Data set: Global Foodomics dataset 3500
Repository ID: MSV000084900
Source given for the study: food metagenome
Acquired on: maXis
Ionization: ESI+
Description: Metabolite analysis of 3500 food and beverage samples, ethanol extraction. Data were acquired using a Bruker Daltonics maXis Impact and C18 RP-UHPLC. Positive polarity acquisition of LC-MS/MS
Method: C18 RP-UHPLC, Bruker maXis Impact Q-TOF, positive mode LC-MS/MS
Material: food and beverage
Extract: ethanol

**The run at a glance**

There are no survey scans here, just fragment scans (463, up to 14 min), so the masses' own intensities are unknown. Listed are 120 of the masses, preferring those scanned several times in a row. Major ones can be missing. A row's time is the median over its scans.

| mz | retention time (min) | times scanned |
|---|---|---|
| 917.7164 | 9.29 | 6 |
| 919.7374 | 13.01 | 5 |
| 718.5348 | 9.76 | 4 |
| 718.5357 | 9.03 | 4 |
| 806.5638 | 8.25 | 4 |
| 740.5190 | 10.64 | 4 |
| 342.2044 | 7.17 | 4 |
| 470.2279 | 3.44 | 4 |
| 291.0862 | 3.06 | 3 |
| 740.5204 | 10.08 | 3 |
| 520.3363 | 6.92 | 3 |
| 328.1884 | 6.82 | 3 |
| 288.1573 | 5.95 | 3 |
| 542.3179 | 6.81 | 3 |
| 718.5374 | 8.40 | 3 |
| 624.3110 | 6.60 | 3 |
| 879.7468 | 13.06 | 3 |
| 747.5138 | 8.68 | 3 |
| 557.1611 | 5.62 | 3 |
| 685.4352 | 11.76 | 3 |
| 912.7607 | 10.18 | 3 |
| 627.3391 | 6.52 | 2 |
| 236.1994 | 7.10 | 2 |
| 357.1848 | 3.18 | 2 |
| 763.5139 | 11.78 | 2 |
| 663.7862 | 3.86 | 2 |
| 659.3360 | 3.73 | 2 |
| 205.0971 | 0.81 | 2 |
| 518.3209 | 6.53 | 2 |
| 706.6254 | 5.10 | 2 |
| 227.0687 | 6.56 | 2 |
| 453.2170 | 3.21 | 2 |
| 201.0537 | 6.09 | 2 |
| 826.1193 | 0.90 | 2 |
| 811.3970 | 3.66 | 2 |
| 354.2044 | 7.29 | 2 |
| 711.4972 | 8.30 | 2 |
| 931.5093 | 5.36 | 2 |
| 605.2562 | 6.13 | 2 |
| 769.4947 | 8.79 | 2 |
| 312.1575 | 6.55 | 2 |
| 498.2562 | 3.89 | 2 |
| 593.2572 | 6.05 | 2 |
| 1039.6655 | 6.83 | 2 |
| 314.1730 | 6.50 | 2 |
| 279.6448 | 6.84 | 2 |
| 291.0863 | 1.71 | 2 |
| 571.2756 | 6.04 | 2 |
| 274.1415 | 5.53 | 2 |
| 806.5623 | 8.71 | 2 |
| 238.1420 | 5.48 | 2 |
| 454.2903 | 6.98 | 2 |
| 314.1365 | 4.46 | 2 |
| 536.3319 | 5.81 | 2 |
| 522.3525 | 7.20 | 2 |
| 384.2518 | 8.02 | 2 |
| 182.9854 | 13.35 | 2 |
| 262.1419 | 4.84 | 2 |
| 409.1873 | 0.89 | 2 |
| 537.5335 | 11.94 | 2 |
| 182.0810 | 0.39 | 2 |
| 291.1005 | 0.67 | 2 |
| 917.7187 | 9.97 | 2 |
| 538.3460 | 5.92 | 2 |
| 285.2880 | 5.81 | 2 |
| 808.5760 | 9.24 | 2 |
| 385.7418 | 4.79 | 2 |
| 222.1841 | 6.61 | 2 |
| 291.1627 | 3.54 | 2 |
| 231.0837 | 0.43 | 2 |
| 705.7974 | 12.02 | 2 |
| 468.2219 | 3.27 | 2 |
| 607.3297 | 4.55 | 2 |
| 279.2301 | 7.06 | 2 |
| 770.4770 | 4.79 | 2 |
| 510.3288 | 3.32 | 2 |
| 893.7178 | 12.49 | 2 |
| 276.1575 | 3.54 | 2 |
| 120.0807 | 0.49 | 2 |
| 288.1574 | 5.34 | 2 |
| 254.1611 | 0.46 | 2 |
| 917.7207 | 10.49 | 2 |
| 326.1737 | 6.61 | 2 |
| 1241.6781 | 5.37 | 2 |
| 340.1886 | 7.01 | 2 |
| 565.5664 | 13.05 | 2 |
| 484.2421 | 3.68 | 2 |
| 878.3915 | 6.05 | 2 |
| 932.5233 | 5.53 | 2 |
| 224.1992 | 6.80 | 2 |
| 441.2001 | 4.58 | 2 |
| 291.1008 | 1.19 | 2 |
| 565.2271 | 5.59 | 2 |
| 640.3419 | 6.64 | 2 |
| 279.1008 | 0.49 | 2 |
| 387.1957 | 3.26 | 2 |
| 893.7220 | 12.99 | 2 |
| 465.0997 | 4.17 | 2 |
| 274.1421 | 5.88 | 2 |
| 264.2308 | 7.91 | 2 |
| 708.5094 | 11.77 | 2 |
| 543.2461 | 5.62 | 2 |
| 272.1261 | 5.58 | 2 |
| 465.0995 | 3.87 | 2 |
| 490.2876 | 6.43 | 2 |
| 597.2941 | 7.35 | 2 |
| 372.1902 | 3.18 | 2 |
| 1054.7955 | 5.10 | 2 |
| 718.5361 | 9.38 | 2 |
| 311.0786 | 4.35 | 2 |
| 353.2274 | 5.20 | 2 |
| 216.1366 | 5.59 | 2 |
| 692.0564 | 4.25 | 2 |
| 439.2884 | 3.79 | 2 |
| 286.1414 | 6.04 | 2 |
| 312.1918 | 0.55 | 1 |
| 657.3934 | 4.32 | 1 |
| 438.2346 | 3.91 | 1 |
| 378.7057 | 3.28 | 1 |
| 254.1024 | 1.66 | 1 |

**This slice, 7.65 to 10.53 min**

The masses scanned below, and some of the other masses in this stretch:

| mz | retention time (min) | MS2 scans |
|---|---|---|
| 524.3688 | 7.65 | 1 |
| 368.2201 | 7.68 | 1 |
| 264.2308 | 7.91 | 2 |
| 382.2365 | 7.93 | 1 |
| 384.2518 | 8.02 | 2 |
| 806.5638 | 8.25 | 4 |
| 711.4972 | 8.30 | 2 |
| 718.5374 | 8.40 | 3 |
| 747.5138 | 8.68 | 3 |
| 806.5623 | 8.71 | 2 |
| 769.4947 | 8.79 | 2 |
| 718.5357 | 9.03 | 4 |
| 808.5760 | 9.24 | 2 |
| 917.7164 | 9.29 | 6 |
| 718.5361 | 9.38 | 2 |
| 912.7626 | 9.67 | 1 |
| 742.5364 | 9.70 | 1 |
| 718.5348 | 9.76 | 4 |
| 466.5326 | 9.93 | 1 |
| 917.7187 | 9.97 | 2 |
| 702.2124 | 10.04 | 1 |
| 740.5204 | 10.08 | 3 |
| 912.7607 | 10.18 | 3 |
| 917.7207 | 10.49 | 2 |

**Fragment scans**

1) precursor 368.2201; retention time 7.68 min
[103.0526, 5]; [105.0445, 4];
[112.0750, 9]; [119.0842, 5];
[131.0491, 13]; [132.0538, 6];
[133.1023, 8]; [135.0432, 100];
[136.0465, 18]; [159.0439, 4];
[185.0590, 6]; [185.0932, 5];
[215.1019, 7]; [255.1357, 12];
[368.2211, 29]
The ion is C23H30NO3+. Class: Benzodioxoles.
Peak assignments:
368.2211 C23H30NO3+ precursor
255.1357 C17H19O2+
185.0590 C12H9O2+
159.0439 C10H7O2+
135.0432 C8H7O2+
131.0491 C9H7O+
119.0842 C9H11+
112.0750 C6H10NO+
103.0526 C8H7+

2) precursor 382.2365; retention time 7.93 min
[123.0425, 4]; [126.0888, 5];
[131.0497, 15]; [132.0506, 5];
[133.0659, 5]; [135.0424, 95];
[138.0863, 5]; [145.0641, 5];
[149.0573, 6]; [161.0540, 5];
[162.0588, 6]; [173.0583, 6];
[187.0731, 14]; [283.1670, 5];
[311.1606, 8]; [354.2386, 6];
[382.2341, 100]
The ion is C24H32NO3+. Class: Benzodioxoles.
Peak assignments:
382.2341 C24H32NO3+ precursor
354.2386 C23H32NO2+ loss of CO
311.1606 C20H23O3+ loss of C4H9N
283.1670 C19H23O2+ loss of C5H9NO
187.0731 C12H11O2+
173.0583 C11H9O2+
145.0641 C10H9O+
135.0424 C8H7O2+
123.0425 C7H7O2+

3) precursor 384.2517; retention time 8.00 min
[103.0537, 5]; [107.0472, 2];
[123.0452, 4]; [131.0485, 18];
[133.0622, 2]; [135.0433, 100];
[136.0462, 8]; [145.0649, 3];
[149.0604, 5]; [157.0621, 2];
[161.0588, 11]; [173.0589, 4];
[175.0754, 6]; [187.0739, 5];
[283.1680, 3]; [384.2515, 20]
C24H33NO3, seen as [M+H]+. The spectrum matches guineensine, CC(C)CNC(=O)C=CC=CCCCCCCC=Cc1ccc2c(c1)OCO2 (MSI level 2). Chain, branch and double-bond positions are not determined. (Organoheterocyclic compounds / Benzodioxoles).
Peak assignments:
384.2515 C24H34NO3+ precursor
283.1680 C19H23O2+
187.0739 C12H11O2+
175.0754 C11H11O2+
173.0589 C11H9O2+
161.0588 C10H9O2+
145.0649 C10H9O+
135.0433 C8H7O2+
131.0485 C9H7O+
103.0537 C8H7+

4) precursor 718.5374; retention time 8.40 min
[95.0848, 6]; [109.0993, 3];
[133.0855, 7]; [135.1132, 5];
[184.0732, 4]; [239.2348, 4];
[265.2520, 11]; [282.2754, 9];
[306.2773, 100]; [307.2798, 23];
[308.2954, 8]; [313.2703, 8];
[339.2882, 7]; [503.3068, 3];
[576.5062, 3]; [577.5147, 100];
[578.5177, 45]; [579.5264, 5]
Lipid: PE 34:1 (C39H76NO8P, [M+H]+).
Peak assignments:
577.5147 C37H69O4+
339.2882 C21H39O3+
313.2703 C19H37O3+
306.2773 C20H36NO+
265.2520 C18H33O+
239.2348 C16H31O+
95.0848 C7H11+

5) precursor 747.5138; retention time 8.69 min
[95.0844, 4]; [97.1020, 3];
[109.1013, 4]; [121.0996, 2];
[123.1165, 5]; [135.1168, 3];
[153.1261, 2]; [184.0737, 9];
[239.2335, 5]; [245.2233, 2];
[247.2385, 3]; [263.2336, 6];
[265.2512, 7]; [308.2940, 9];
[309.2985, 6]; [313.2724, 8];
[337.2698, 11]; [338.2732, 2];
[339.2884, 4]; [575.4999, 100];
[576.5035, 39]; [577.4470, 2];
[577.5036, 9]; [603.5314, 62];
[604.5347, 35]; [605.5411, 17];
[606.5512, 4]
C40H76O10P+; most likely C40H75O10P as [M+H]+. No structure assigned. Class: Glycerophospholipids.
Peak assignments:
603.5314 C39H71O4+
575.4999 C37H67O4+
339.2884 C21H39O3+
337.2698 C21H37O3+
313.2724 C19H37O3+
265.2512 C18H33O+
263.2336 C18H31O+
123.1165 C9H15+
109.1013 C8H13+
95.0844 C7H11+

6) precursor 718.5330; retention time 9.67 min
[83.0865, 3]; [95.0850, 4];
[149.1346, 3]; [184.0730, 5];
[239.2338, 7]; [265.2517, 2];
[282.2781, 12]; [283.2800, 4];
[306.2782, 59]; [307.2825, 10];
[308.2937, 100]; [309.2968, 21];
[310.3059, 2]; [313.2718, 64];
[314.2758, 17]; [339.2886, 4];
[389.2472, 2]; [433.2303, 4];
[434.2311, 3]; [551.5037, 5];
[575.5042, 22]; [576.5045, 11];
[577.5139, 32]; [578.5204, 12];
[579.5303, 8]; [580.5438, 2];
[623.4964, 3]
The ion is C39H77NO8P+. Class: Glycerophospholipids.
Peak assignments:
579.5303 C37H71O4+
578.5204 C33H73NO4P+
577.5139 C37H69O4+
576.5045 C33H71NO4P+
575.5042 C37H67O4+
339.2886 C21H39O3+
313.2718 C19H37O3+
308.2937 C20H38NO+
306.2782 C20H36NO+
282.2781 C18H36NO+
184.0730 C5H15NO4P+
95.0850 C7H11+

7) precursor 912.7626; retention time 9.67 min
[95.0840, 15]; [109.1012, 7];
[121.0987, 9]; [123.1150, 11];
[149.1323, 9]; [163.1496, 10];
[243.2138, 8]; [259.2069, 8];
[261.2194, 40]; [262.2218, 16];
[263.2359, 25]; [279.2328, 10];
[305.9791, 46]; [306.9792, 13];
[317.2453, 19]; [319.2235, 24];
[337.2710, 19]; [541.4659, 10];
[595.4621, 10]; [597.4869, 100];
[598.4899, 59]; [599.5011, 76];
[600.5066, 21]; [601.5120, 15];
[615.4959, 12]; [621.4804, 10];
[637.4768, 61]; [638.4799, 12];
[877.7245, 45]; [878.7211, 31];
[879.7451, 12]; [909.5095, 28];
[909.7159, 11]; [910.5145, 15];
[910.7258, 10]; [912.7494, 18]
The ion is C57H102NO7+. Class: Glycerolipids.
Peak assignments:
912.7494 C57H102NO7+ precursor
878.7211 C56H96NO6+
877.7245 C57H97O6+ loss of H2O + NH3
615.4959 C39H67O5+
601.5120 C39H69O4+
599.5011 C39H67O4+
598.4899 C39H66O4+•
597.4869 C39H65O4+
337.2710 C21H37O3+
319.2235 C20H31O3+
317.2453 C21H33O2+
263.2359 C18H31O+
261.2194 C18H29O+
149.1323 C11H17+
123.1150 C9H15+
109.1012 C8H13+
95.0840 C7H11+

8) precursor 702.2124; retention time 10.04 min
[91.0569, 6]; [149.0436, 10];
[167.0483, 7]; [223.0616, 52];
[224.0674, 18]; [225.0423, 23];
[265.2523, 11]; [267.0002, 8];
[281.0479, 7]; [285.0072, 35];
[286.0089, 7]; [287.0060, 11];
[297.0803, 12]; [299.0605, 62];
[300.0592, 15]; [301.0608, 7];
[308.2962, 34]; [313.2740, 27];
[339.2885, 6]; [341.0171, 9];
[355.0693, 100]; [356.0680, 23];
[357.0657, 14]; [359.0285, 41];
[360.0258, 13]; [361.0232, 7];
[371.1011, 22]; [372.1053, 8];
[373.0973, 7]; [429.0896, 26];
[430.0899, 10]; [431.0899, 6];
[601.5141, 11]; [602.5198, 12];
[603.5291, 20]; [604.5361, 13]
Likely siloxane background ion.

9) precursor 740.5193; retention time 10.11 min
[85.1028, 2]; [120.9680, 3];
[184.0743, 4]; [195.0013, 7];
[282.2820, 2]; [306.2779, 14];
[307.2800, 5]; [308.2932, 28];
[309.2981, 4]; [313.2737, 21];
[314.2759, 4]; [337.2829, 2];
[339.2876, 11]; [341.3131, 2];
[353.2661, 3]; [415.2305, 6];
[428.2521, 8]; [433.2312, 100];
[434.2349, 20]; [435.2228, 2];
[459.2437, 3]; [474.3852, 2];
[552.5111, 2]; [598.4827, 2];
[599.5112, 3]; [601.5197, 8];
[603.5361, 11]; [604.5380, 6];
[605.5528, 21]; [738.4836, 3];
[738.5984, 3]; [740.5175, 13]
Best ion formula, uncertain: C39H76NNaO8P+.
Peak assignments:
740.5175 C39H76NNaO8P+ precursor
339.2876 C21H39O3+
313.2737 C19H37O3+
308.2932 C20H38NO+
306.2779 C20H36NO+
195.0013 C3H9NaO6P+

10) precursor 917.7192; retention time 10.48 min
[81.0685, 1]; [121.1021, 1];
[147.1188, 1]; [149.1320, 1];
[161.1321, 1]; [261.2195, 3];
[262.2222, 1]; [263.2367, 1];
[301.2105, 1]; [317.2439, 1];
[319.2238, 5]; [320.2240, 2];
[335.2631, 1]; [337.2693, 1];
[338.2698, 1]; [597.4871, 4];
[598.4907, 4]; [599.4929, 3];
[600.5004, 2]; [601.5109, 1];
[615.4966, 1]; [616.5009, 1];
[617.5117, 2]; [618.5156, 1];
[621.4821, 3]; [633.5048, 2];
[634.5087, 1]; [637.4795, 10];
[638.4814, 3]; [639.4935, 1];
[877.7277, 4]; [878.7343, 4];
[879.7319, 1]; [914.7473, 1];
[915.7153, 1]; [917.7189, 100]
Best ion formula, uncertain: C57H98NaO7+.
Peak assignments:
877.7277 C57H97O6+ loss of HNaO
601.5109 C37H70NaO4+
597.4871 C39H65O4+
337.2693 C19H38NaO3+
301.2105 C18H30NaO2+
263.2367 C18H31O+
261.2195 C18H29O+
161.1321 C12H17+
149.1320 C11H17+
81.0685 C6H9+

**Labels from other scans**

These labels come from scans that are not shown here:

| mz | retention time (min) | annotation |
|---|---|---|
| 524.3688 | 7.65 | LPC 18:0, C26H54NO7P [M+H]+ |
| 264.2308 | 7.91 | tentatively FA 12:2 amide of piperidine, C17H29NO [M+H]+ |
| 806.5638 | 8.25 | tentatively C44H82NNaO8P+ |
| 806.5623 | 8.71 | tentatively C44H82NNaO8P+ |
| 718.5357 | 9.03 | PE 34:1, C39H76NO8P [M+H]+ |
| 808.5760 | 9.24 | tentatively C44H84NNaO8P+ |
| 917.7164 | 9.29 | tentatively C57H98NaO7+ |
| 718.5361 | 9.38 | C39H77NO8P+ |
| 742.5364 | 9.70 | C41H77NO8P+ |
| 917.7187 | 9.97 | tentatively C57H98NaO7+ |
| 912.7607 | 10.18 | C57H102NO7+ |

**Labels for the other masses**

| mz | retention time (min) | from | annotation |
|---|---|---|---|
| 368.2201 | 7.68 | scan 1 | C23H30NO3+ |
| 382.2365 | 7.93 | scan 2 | C24H32NO3+ |
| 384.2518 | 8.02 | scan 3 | putatively guineensine or an isomer, C24H33NO3 [M+H]+ |
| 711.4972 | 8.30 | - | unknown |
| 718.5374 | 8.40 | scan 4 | PE 34:1, C39H76NO8P [M+H]+ |
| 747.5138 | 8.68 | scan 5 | probably C40H75O10P [M+H]+ |
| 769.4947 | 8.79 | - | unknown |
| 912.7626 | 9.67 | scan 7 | C57H102NO7+ |
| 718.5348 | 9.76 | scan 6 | C39H77NO8P+ |
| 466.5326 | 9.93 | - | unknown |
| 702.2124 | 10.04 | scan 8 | probably a siloxane background ion |
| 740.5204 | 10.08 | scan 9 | tentatively C39H76NNaO8P+ |
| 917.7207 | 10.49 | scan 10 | tentatively C57H98NaO7+ |